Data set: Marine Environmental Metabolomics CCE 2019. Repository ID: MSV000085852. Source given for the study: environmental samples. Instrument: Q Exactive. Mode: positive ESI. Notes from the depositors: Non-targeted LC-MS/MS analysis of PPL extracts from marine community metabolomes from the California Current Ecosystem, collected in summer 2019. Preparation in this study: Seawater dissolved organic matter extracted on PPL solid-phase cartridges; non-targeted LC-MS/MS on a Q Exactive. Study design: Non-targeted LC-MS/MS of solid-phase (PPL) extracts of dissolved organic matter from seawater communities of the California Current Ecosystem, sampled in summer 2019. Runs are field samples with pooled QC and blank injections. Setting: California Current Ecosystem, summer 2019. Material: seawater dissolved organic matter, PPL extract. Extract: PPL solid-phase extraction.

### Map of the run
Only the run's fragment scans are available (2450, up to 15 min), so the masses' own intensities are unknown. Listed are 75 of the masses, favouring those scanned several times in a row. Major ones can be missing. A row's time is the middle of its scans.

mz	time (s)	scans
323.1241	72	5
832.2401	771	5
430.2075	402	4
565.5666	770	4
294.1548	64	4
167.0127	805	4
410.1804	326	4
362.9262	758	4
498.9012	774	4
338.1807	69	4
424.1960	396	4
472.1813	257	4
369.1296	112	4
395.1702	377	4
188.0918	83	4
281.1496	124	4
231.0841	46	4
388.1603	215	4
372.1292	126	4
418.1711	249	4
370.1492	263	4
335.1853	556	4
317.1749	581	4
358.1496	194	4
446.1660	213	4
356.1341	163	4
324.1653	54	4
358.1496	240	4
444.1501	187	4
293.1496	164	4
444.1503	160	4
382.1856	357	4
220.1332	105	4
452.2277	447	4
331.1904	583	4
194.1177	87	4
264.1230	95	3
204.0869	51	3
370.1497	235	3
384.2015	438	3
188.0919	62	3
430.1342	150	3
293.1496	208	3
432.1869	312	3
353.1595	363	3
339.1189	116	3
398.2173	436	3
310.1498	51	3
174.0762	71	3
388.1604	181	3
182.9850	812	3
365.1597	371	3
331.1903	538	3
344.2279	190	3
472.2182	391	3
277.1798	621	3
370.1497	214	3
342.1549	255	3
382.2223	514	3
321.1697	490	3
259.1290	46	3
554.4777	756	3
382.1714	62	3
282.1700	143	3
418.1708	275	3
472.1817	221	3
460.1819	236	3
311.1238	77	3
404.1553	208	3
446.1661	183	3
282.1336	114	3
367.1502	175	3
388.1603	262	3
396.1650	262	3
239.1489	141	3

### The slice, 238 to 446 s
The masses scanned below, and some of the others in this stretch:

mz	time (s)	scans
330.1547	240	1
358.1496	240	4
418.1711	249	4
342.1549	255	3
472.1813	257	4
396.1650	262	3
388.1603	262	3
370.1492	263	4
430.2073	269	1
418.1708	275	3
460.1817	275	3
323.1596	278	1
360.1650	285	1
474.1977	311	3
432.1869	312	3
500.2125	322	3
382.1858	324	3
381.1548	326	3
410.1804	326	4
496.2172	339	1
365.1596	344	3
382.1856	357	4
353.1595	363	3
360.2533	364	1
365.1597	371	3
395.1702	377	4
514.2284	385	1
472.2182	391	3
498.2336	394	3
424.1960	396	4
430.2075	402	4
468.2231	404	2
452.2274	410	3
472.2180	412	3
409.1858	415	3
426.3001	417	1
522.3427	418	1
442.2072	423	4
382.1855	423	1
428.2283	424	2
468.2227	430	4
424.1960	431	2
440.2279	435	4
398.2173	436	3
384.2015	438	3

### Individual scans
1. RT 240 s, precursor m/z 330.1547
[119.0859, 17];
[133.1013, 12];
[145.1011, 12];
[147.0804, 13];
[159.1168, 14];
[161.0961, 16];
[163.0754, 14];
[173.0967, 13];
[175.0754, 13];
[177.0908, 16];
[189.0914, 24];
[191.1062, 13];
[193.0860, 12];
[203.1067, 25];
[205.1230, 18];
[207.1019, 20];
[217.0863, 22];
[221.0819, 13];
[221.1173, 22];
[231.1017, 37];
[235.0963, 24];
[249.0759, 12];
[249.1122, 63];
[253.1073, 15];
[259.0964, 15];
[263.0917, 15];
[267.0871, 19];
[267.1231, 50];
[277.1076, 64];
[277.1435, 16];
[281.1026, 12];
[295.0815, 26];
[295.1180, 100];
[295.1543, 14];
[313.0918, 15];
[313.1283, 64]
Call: Ion C15H24NO7+, likely [M+NH4]+ of C15H20O7; structure open.

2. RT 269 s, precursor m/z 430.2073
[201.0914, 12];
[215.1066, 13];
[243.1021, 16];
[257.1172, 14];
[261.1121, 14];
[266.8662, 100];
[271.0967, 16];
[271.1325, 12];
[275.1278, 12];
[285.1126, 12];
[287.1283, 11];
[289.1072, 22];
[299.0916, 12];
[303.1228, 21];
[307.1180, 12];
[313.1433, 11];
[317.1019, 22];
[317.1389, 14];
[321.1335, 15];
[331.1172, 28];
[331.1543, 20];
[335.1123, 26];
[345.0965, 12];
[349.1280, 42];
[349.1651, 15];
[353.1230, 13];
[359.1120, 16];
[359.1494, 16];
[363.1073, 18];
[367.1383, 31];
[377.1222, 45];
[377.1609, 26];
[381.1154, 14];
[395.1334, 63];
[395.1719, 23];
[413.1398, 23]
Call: Fragment formulas: 395.1719 C20H27O8+, 377.1609 C20H25O7+, 317.1019 C17H17O6+, 303.1228 C17H19O5+. Ion C20H32NO9+, likely [M+NH4]+ of C20H28O9; structure open.

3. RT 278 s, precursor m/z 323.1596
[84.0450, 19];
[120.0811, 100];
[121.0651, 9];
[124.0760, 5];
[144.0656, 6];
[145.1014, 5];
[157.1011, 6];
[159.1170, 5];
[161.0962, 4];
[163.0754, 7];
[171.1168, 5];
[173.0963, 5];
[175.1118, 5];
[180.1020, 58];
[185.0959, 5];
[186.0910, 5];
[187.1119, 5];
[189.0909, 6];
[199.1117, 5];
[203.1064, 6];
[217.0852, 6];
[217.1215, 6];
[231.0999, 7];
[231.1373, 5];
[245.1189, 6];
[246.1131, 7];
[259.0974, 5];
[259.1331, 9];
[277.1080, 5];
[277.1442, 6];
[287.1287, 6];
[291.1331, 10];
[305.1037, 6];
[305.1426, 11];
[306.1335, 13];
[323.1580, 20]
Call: Peaks explained: 180.1020 C10H14NO2+, 120.0811 C8H10N+. Ion C16H23N2O5+, likely [M+H]+ of C16H22N2O5; structure open. Likely class: Carboxylic acids and derivatives.
Chance of each structure for C16H22N2O5 [M+H]+:
19% COC(=O)C(N)CCC(=O)NC(Cc1ccccc1)C(=O)OC (in silico)
81% something else

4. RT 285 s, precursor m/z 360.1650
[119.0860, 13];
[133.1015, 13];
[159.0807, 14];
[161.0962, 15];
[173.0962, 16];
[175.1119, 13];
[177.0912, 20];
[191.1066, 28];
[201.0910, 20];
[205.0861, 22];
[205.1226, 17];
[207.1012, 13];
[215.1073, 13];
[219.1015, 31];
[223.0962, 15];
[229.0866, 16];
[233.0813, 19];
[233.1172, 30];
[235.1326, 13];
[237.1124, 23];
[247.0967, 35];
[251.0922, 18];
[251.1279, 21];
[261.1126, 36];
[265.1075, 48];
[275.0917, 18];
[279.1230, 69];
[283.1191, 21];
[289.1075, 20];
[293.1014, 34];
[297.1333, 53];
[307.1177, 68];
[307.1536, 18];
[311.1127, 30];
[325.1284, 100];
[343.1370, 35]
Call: Fragment formulas: 325.1284 C16H21O7+, 279.1230 C15H19O5+. Ion C16H26NO8+, likely [M+NH4]+ of C16H22O8; structure open.

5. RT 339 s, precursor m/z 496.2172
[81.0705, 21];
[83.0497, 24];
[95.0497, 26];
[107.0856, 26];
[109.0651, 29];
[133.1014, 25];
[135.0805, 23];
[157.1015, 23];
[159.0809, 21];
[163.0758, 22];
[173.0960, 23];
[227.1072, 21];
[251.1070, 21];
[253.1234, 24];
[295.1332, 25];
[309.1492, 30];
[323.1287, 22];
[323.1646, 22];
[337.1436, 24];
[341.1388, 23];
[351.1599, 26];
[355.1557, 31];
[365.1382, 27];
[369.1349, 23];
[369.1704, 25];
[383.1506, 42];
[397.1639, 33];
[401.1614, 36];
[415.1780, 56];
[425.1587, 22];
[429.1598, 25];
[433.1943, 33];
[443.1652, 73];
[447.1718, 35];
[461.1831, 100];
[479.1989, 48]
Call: The ion is C24H34NO10+.

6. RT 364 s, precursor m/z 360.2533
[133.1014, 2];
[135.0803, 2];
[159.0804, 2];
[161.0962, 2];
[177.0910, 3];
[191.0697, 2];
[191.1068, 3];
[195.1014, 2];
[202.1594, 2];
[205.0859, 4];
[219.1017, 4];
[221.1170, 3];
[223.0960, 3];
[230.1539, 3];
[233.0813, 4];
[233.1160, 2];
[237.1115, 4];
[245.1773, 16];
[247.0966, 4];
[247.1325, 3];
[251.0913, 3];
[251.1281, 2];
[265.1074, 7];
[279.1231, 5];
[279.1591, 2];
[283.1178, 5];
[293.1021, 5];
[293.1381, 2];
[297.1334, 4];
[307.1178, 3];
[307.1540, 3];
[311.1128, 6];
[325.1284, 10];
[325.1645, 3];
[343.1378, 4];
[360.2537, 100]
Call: Ion formula probably C22H34NO3+.

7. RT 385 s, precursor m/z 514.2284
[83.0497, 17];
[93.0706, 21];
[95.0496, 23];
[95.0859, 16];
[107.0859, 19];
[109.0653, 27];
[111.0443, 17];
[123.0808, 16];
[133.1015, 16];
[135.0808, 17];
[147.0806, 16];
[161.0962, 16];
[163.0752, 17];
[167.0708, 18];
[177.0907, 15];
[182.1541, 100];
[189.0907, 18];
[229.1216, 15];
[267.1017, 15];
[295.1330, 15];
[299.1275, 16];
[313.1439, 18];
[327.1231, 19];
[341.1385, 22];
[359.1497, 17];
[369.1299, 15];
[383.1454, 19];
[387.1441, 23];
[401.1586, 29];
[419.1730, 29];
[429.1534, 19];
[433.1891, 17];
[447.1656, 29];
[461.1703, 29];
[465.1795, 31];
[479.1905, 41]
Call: The ion is C24H36NO11+.

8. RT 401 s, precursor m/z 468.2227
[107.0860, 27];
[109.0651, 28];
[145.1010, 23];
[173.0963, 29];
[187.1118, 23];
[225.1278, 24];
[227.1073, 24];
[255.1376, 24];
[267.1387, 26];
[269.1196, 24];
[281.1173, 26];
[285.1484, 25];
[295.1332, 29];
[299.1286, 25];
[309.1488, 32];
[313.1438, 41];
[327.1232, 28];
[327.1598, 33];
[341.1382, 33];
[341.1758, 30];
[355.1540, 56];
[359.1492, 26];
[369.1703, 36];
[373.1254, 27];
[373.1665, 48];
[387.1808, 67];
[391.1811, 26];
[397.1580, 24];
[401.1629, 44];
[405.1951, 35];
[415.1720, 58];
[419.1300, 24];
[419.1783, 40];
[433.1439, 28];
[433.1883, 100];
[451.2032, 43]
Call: Ion C23H34NO9+, likely [M+NH4]+ of C23H30O9; structure open.

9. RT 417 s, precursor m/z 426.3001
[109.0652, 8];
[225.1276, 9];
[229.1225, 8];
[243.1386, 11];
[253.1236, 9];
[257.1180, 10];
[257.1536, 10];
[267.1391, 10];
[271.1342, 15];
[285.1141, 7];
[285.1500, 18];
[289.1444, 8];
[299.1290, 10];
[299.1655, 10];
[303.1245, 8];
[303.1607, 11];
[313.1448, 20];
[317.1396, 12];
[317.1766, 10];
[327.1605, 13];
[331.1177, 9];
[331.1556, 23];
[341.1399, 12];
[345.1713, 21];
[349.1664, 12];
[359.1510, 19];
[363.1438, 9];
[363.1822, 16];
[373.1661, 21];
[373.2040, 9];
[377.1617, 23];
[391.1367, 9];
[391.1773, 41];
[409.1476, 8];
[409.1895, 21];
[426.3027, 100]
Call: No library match. Formula: undetermined. Fragments with one fitting formula: 109.0652 C7H9O+.

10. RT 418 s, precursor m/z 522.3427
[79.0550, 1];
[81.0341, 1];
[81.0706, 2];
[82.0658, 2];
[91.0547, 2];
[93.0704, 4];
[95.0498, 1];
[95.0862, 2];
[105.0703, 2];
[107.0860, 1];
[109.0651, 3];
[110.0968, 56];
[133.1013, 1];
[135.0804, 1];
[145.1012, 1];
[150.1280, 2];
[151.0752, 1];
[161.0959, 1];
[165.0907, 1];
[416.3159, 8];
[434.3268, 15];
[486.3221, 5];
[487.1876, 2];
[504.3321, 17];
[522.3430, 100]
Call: The ion is C29H48NO7+.

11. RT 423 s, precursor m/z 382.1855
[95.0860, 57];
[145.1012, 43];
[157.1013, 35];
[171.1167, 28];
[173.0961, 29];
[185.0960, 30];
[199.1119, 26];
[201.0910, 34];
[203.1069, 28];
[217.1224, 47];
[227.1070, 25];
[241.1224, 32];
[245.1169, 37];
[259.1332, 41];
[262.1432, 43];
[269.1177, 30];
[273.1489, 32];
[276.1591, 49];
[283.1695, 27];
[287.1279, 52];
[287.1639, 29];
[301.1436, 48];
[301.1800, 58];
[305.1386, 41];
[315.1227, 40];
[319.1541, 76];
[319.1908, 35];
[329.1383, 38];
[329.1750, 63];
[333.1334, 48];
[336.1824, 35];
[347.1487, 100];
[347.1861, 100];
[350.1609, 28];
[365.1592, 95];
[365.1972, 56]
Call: The ion is C19H28NO7+.

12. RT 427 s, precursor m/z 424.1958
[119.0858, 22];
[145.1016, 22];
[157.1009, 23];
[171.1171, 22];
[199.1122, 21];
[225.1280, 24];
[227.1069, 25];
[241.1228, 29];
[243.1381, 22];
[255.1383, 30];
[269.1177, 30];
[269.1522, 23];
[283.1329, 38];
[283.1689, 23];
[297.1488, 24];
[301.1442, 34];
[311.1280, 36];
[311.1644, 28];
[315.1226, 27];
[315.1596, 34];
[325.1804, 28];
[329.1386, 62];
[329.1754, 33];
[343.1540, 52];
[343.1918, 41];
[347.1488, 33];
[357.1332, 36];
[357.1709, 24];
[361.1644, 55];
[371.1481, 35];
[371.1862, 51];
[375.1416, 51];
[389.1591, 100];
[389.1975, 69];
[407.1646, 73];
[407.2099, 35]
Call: Assigned ions: 357.1332 C20H21O6+, 343.1540 C20H23O5+, 329.1386 C19H21O5+, 283.1329 C18H19O3+. Ion C21H30NO8+, likely [M+NH4]+ of C21H26O8; structure open.

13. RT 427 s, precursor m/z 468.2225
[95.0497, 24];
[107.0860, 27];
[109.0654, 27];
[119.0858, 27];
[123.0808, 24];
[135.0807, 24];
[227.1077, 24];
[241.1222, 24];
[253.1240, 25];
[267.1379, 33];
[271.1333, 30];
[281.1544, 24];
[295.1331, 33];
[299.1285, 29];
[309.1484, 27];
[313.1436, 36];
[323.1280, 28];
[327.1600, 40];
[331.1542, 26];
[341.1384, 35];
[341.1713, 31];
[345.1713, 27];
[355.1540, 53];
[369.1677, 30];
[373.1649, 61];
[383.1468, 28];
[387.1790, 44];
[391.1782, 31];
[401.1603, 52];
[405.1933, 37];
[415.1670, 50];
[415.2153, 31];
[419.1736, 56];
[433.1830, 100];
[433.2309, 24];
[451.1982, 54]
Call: Ion C23H34NO9+, likely [M+NH4]+ of C23H30O9; structure open.

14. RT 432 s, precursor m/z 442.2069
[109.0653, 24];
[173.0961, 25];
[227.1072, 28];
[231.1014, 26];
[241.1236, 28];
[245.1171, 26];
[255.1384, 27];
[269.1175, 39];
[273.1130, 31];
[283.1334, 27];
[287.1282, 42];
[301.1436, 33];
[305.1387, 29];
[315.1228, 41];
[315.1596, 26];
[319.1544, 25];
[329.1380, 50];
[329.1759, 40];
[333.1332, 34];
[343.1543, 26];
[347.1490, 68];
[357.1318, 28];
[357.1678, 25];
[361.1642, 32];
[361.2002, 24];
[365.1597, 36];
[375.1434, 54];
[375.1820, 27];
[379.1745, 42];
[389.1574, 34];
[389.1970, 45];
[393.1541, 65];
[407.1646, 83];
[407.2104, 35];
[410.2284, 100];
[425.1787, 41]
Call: The ion is C21H32NO9+. This scan alone may not settle the call.

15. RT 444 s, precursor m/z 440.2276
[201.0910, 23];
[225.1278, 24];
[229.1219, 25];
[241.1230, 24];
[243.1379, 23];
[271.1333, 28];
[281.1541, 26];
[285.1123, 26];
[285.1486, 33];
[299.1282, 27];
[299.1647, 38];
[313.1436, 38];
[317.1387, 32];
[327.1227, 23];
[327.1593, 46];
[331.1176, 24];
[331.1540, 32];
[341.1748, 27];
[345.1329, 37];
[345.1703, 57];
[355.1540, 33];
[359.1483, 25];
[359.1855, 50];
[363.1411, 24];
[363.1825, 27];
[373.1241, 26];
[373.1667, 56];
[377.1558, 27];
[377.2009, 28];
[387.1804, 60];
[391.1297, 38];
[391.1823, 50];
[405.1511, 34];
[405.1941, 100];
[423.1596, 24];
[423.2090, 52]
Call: Ion C22H34NO8+, likely [M+NH4]+ of C22H30O8; structure open.

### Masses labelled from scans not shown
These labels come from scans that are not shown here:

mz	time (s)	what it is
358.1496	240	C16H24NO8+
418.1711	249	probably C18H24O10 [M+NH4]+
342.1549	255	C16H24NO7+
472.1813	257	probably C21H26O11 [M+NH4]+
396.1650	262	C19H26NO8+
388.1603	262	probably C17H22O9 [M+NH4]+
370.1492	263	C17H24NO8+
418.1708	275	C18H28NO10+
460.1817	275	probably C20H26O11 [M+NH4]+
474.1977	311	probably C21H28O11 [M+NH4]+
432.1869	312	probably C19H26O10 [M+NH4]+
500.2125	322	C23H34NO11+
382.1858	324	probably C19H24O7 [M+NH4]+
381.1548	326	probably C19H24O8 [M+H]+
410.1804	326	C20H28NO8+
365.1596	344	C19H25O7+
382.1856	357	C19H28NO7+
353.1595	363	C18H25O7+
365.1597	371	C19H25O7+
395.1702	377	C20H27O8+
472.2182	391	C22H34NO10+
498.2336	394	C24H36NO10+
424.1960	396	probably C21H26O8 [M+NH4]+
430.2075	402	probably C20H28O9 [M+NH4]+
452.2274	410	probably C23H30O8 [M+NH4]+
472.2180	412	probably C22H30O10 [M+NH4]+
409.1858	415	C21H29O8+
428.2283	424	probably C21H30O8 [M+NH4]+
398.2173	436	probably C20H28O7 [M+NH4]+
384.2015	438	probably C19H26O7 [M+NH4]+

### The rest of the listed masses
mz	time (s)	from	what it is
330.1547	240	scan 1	probably C15H20O7 [M+NH4]+
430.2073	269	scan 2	probably C20H28O9 [M+NH4]+
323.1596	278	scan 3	probably C16H22N2O5 [M+H]+
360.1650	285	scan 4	probably C16H22O8 [M+NH4]+
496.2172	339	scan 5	C24H34NO10+
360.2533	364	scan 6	tentatively C22H34NO3+
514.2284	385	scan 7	C24H36NO11+
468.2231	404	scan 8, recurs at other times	probably C23H30O9 [M+NH4]+ (perhaps background, or a peak's tail)
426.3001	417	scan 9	unknown
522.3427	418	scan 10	C29H48NO7+
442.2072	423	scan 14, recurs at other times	probably C21H32NO9+ (perhaps background, or a peak's tail)
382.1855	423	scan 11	C19H28NO7+
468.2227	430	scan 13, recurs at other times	probably C23H30O9 [M+NH4]+ (perhaps background, or a peak's tail)
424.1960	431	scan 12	probably C21H26O8 [M+NH4]+
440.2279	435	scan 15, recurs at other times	probably C22H30O8 [M+NH4]+ (perhaps background, or a peak's tail)